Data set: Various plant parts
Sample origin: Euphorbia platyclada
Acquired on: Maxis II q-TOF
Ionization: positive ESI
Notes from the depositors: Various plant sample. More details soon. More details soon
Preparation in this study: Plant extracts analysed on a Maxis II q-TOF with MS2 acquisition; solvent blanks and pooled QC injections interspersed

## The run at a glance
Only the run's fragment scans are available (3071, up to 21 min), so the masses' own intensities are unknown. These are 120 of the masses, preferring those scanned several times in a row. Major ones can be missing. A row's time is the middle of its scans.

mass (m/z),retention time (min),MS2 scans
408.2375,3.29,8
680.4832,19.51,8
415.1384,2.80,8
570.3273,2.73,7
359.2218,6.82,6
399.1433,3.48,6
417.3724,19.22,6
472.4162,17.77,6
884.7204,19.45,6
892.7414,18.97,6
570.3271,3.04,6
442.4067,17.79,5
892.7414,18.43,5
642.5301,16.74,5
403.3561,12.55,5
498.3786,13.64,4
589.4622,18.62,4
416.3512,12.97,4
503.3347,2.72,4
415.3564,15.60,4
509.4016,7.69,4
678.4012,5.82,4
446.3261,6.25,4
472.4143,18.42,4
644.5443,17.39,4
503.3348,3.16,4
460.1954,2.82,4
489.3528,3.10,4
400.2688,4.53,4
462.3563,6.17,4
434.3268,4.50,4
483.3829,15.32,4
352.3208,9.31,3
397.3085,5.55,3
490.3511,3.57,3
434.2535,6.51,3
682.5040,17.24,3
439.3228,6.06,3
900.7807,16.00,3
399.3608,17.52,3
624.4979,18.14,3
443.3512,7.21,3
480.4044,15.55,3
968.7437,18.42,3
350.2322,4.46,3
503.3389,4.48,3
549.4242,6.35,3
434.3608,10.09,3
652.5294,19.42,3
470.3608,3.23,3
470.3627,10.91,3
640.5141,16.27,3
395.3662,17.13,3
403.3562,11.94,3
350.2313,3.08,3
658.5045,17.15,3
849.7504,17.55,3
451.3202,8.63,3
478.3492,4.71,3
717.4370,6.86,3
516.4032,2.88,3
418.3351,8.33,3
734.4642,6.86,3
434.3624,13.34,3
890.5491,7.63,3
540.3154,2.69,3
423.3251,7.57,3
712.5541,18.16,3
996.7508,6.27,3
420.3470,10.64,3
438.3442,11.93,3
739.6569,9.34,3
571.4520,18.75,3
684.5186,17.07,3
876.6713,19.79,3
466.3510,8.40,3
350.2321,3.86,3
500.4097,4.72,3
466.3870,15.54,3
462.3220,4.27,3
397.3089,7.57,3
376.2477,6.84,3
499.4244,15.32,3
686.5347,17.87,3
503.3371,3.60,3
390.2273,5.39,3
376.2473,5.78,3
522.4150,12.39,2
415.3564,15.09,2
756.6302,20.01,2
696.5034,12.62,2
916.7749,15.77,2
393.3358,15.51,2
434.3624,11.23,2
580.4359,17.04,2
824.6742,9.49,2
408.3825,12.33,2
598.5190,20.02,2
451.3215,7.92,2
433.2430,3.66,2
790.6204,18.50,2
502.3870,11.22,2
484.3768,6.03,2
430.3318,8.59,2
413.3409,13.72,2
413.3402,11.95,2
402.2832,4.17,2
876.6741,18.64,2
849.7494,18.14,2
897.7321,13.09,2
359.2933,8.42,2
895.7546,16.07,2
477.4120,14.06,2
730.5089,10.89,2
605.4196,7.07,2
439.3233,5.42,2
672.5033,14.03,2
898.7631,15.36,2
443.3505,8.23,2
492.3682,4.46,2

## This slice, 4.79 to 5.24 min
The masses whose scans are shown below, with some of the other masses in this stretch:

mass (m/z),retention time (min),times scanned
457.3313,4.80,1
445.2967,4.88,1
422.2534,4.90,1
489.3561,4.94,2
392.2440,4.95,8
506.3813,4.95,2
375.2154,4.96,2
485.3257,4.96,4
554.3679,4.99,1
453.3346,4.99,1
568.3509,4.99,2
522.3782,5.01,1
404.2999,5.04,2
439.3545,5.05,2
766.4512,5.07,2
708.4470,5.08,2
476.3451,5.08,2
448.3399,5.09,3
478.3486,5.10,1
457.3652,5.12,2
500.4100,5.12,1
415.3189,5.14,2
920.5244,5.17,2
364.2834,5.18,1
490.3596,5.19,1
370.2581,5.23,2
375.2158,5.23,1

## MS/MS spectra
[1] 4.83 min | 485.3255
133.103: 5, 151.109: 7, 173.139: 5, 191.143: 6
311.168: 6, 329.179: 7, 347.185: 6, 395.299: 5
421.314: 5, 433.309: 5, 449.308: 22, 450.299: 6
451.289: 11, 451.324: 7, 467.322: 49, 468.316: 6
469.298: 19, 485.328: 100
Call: Tentative composition C30H45O5+.

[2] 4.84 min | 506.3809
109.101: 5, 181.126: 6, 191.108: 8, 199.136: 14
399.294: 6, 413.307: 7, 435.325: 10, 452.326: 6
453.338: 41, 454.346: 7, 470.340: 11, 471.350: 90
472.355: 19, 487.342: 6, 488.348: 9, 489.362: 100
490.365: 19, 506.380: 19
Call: Tentative composition C30H52NO5+. A better scan would help confirm this.
Peak assignments:
  109.101 C8H13+
  191.108 C12H15O2+
  413.307 C27H41O3+
  435.325 C30H43O2+
  453.338 C30H45O3+ loss of 2 H2O + NH3
  471.350 C30H47O4+ loss of H2O + NH3
  506.380 C30H52NO5+ precursor

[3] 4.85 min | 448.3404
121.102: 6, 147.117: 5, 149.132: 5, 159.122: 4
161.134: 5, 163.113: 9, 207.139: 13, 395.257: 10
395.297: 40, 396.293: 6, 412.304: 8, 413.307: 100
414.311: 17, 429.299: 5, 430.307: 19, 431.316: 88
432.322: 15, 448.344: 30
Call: Ion C27H46NO4+, likely [M+NH4]+ of C27H42O4; structure open.
Peak assignments:
  147.117 C11H15+
  163.113 C11H15O+
  207.139 C13H19O2+
  395.297 C27H39O2+ loss of 2 H2O + NH3
  396.293 C26H38NO2+
  413.307 C27H41O3+ loss of H2O + NH3
  431.316 C27H43O4+ loss of NH3
  448.344 C27H46NO4+ precursor

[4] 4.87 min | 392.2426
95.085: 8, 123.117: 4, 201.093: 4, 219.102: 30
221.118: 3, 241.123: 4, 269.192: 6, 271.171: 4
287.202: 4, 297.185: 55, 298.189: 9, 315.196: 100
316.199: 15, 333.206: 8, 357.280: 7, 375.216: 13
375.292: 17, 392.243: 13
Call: Ion C22H34NO5+, likely [M+NH4]+ of C22H30O5; structure open.
Peak assignments:
  95.085 C7H11+
  219.102 C13H15O3+
  269.192 C19H25O+
  271.171 C18H23O2+
  287.202 C19H27O2+
  297.185 C20H25O2+
  315.196 C20H27O3+ loss of C2H7NO2
  333.206 C20H29O4+ loss of C2H5NO
  375.216 C22H31O5+ loss of NH3
  392.243 C22H34NO5+ precursor

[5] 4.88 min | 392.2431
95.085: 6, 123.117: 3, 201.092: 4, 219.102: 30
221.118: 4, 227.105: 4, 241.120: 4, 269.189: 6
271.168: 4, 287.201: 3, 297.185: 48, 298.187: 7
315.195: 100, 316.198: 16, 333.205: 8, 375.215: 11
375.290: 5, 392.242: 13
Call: Ion C22H34NO5+, likely [M+NH4]+ of C22H30O5; structure open.
Peak assignments:
  95.085 C7H11+
  201.092 C13H13O2+
  219.102 C13H15O3+
  269.189 C19H25O+
  297.185 C20H25O2+
  315.195 C20H27O3+ loss of C2H7NO2
  333.205 C20H29O4+ loss of C2H5NO
  375.215 C22H31O5+ loss of NH3
  392.242 C22H34NO5+ precursor

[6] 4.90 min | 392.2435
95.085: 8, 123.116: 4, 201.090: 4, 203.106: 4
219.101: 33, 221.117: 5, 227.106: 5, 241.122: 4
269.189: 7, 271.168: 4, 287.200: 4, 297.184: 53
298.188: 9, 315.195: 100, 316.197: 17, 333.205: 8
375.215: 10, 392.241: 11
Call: Ion C22H34NO5+, likely [M+NH4]+ of C22H30O5; structure open.
Peak assignments:
  95.085 C7H11+
  201.090 C13H13O2+
  219.101 C13H15O3+
  221.117 C13H17O3+
  269.189 C19H25O+
  271.168 C18H23O2+
  297.184 C20H25O2+
  315.195 C20H27O3+ loss of C2H7NO2
  333.205 C20H29O4+ loss of C2H5NO
  375.215 C22H31O5+ loss of NH3
  392.241 C22H34NO5+ precursor

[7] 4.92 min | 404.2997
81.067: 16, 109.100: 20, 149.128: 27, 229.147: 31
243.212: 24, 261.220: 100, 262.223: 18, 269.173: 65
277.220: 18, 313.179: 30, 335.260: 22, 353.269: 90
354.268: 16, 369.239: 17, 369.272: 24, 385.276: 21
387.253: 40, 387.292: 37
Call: No formula scored well. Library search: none.

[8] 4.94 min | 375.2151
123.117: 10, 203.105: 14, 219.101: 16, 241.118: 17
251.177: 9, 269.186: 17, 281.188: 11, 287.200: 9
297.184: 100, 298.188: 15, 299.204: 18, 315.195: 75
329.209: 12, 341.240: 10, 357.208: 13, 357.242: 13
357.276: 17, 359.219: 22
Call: The ion is C22H31O5+. Another ion of the same compound would help confirm this.
Peak assignments:
  123.117 C9H15+
  203.105 C13H15O2+
  219.101 C13H15O3+
  251.177 C19H23+
  281.188 C20H25O+ loss of C2H6O4
  287.200 C19H27O2+ loss of C3H4O3
  297.184 C20H25O2+ loss of C2H6O3
  315.195 C20H27O3+ loss of C2H4O2
  329.209 C21H29O3+ loss of CH2O2
  357.208 C22H29O4+ loss of H2O

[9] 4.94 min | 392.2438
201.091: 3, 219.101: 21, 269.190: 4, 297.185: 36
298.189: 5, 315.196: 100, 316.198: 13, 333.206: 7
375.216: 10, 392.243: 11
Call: Ion C22H34NO5+, likely [M+NH4]+ of C22H30O5; structure open.
Peak assignments:
  219.101 C13H15O3+
  297.185 C20H25O2+
  315.196 C20H27O3+ loss of C2H7NO2
  333.206 C20H29O4+ loss of C2H5NO
  375.216 C22H31O5+ loss of NH3
  392.243 C22H34NO5+ precursor

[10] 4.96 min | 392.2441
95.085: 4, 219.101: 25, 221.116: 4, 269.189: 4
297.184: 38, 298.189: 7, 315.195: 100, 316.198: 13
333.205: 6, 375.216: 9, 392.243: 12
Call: Ion C22H34NO5+, likely [M+NH4]+ of C22H30O5; structure open.
Peak assignments:
  219.101 C13H15O3+
  269.189 C19H25O+
  297.184 C20H25O2+
  315.195 C20H27O3+ loss of C2H7NO2
  333.205 C20H29O4+ loss of C2H5NO
  375.216 C22H31O5+ loss of NH3
  392.243 C22H34NO5+ precursor

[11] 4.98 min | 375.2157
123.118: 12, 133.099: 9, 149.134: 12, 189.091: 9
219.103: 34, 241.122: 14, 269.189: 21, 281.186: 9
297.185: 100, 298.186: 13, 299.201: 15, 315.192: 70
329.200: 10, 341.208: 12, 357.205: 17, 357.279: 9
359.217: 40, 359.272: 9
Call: The ion is C22H31O5+. Another ion of the same compound would help confirm this.
Peak assignments:
  123.118 C9H15+
  189.091 C12H13O2+
  219.103 C13H15O3+
  241.122 C16H17O2+
  269.189 C19H25O+
  297.185 C20H25O2+ loss of C2H6O3
  299.201 C20H27O2+ loss of C2H4O3
  315.192 C20H27O3+ loss of C2H4O2
  357.205 C22H29O4+ loss of H2O

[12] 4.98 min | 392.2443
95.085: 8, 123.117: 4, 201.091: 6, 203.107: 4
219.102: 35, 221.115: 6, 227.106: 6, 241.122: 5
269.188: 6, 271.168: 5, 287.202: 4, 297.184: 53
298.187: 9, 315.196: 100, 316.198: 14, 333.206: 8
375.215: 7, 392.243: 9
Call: Ion C22H34NO5+, likely [M+NH4]+ of C22H30O5; structure open.
Peak assignments:
  95.085 C7H11+
  123.117 C9H15+
  201.091 C13H13O2+
  203.107 C13H15O2+
  219.102 C13H15O3+
  221.115 C13H17O3+
  269.188 C19H25O+
  271.168 C18H23O2+
  287.202 C19H27O2+
  297.184 C20H25O2+
  315.196 C20H27O3+ loss of C2H7NO2
  333.206 C20H29O4+ loss of C2H5NO
  375.215 C22H31O5+ loss of NH3
  392.243 C22H34NO5+ precursor

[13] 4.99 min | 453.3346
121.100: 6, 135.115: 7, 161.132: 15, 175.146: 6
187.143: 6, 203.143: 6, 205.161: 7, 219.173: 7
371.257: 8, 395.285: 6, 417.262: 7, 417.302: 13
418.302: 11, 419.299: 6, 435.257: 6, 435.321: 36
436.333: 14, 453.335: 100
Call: Tentative composition C30H45O3+.
Peak assignments:
  135.115 C10H15+
  175.146 C13H19+
  203.143 C14H19O+
  219.173 C15H23O+
  371.257 C24H35O3+ loss of C6H10
  435.321 C30H43O2+ loss of H2O
  453.335 C30H45O3+ precursor

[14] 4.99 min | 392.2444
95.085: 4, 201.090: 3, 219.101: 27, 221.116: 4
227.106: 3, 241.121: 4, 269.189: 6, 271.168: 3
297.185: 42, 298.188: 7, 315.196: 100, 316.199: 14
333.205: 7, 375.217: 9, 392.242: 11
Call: Ion C22H34NO5+, likely [M+NH4]+ of C22H30O5; structure open.
Peak assignments:
  95.085 C7H11+
  219.101 C13H15O3+
  269.189 C19H25O+
  297.185 C20H25O2+
  315.196 C20H27O3+ loss of C2H7NO2
  333.205 C20H29O4+ loss of C2H5NO
  375.217 C22H31O5+ loss of NH3
  392.242 C22H34NO5+ precursor

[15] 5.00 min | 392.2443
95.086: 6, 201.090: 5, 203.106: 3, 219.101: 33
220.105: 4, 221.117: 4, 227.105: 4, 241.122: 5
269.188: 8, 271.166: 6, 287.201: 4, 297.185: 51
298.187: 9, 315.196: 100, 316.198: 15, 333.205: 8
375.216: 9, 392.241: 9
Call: Ion C22H34NO5+, likely [M+NH4]+ of C22H30O5; structure open.
Peak assignments:
  95.086 C7H11+
  201.090 C13H13O2+
  219.101 C13H15O3+
  221.117 C13H17O3+
  269.188 C19H25O+
  271.166 C18H23O2+
  297.185 C20H25O2+
  315.196 C20H27O3+ loss of C2H7NO2
  333.205 C20H29O4+ loss of C2H5NO
  375.216 C22H31O5+ loss of NH3
  392.241 C22H34NO5+ precursor

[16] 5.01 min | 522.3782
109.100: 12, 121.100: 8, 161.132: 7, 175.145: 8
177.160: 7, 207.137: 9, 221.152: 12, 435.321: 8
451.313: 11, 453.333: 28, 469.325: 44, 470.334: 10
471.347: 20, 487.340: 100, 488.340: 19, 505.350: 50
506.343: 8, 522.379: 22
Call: Ion C30H52NO6+, likely [M+NH4]+ of C30H48O6; structure open.
Peak assignments:
  109.100 C8H13+
  207.137 C13H19O2+
  221.152 C14H21O2+
  469.325 C30H45O4+ loss of 2 H2O + NH3
  487.340 C30H47O5+ loss of H2O + NH3
  488.340 C29H46NO5+
  505.350 C30H49O6+ loss of NH3
  506.343 C29H48NO6+ loss of CH4
  522.379 C30H52NO6+ precursor

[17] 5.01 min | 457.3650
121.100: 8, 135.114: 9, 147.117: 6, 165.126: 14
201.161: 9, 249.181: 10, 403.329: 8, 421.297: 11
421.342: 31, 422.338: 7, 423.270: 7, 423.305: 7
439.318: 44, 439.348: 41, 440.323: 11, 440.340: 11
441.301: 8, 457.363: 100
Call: The ion is C30H49O3+. A better scan would help confirm this.

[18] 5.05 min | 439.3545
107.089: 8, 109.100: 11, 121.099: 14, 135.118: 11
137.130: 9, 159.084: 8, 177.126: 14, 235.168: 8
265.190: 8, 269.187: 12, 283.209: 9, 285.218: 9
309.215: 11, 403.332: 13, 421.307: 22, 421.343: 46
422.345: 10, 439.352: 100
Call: Tentative composition C30H47O2+.
Peak assignments:
  109.100 C8H13+
  135.118 C10H15+
  177.126 C12H17O+
  235.168 C15H23O2+
  269.187 C19H25O+
  285.218 C20H29O+
  403.332 C30H43+ loss of 2 H2O
  421.343 C30H45O+ loss of H2O
  439.352 C30H47O2+ precursor

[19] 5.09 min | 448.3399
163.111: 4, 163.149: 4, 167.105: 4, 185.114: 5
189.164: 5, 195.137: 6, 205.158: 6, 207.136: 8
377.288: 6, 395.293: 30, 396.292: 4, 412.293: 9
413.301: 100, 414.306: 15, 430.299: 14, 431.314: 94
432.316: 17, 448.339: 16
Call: Ion C27H46NO4+, likely [M+NH4]+ of C27H42O4; structure open.
Peak assignments:
  163.111 C11H15O+
  167.105 C10H15O2+
  195.137 C12H19O2+
  205.158 C14H21O+
  207.136 C13H19O2+
  395.293 C27H39O2+ loss of 2 H2O + NH3
  413.301 C27H41O3+ loss of H2O + NH3
  431.314 C27H43O4+ loss of NH3
  448.339 C27H46NO4+ precursor

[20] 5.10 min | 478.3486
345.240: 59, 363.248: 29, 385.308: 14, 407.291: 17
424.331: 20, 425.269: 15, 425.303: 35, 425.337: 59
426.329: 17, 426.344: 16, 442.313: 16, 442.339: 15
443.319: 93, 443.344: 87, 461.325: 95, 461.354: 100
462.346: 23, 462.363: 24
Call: Neutral losses: NH3 to 461.325. No formula scored well. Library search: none.

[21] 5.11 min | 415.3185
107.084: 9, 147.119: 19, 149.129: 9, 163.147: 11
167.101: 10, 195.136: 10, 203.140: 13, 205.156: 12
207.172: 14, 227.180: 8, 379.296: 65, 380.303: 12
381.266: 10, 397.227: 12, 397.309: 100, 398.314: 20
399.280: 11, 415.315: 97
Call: Tentative composition C27H43O3+.
Peak assignments:
  107.084 C8H11+
  163.147 C12H19+
  195.136 C12H19O2+
  205.156 C14H21O+
  207.172 C14H23O+
  227.180 C17H23+
  379.296 C27H39O+ loss of 2 H2O
  397.309 C27H41O2+ loss of H2O
  415.315 C27H43O3+ precursor
Chance of each structure:
  delta7-Dafachronic acid, CC(CCCC(C)C1CCC2C3=CCC4CC(=O)CCC4(C)C3CCC21C)C(=O)O as [M+H]+ (8%)
  Calcitetrol, C=C1C(=CC=C2CCCC3(C)C2CCC3C(C)CCC(O)C(C)(C)O)CC(O)CC1O as [M+H-H2O]+ (3%)
  other (89%)

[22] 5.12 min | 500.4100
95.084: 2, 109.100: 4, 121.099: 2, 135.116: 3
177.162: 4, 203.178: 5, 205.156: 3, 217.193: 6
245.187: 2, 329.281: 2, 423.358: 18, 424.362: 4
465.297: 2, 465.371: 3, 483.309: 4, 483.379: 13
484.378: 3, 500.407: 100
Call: Ion C32H54NO3+, likely [M+NH4]+ of C32H50O3; structure open. Class: Prenol lipids.
Peak assignments:
  95.084 C7H11+
  109.100 C8H13+
  135.116 C10H15+
  205.156 C14H21O+
  245.187 C17H25O+
  329.281 C23H37O+
  423.358 C30H47O+ loss of C2H7NO2
  465.371 C32H49O2+ loss of H2O + NH3
  483.379 C32H51O3+ loss of NH3
  484.378 C31H50NO3+ loss of CH4
  500.407 C32H54NO3+ precursor

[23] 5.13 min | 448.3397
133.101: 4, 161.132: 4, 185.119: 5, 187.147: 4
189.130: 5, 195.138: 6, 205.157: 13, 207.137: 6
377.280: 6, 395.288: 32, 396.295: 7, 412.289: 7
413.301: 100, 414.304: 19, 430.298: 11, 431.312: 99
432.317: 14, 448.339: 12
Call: Ion C27H46NO4+, likely [M+NH4]+ of C27H42O4; structure open.
Peak assignments:
  185.119 C10H17O3+
  187.147 C14H19+
  195.138 C12H19O2+
  205.157 C14H21O+
  207.137 C13H19O2+
  377.280 C27H37O+
  413.301 C27H41O3+ loss of H2O + NH3
  431.312 C27H43O4+ loss of NH3
  448.339 C27H46NO4+ precursor

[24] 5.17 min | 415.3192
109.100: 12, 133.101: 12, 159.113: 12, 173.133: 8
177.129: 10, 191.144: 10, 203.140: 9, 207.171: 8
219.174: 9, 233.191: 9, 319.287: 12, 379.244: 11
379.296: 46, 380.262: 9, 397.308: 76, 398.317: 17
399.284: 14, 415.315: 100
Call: The ion is C27H43O3+.
Peak assignments:
  109.100 C8H13+
  173.133 C13H17+
  177.129 C12H17O+
  191.144 C13H19O+
  203.140 C14H19O+
  219.174 C15H23O+
  233.191 C16H25O+
  379.296 C27H39O+ loss of 2 H2O
  397.308 C27H41O2+ loss of H2O
Chance of each structure for C27H42O3 [M+H]+:
  delta7-Dafachronic acid, CC(CCCC(C)C1CCC2C3=CCC4CC(=O)CCC4(C)C3CCC21C)C(=O)O (16%)
  other (84%)

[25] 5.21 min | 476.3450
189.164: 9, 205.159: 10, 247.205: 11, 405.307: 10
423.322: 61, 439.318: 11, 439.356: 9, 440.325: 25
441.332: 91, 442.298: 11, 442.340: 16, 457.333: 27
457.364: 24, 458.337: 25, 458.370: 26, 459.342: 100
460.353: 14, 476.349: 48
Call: Neutral losses: H2O to 458.337, 2 H2O to 440.325. Ranked ion formulas (unconfirmed): C27H46N3O4+, score 0.15. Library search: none.

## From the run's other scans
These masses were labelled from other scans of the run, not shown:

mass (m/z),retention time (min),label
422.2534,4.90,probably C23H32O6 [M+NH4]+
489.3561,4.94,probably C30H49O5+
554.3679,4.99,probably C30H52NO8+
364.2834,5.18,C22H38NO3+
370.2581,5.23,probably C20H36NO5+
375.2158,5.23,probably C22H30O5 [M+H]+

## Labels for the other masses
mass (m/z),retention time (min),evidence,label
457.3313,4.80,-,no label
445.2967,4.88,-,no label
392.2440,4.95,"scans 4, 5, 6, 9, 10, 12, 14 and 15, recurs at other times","probably C22H30O5 [M+NH4]+ (perhaps background, or a peak's tail)"
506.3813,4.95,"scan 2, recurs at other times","tentatively C30H52NO5+ (perhaps background, or a peak's tail)"
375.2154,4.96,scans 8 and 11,probably C22H31O5+
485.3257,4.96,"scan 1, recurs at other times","tentatively C30H45O5+ (perhaps background, or a peak's tail)"
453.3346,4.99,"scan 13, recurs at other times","tentatively C30H45O3+ (perhaps background, or a peak's tail)"
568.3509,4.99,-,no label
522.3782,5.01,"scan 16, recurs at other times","probably C30H48O6 [M+NH4]+ (perhaps background, or a peak's tail)"
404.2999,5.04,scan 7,no label
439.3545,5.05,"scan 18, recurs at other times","tentatively C30H47O2+ (perhaps background, or a peak's tail)"
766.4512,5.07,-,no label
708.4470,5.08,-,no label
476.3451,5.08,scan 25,no label
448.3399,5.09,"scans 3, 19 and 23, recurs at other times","probably C27H42O4 [M+NH4]+ (perhaps background, or a peak's tail)"
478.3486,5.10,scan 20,no label
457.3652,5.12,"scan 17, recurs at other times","probably C30H49O3+ (perhaps background, or a peak's tail)"
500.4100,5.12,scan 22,probably C32H50O3 [M+NH4]+
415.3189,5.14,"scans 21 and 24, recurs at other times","tentatively C27H43O3+ (perhaps background, or a peak's tail)"
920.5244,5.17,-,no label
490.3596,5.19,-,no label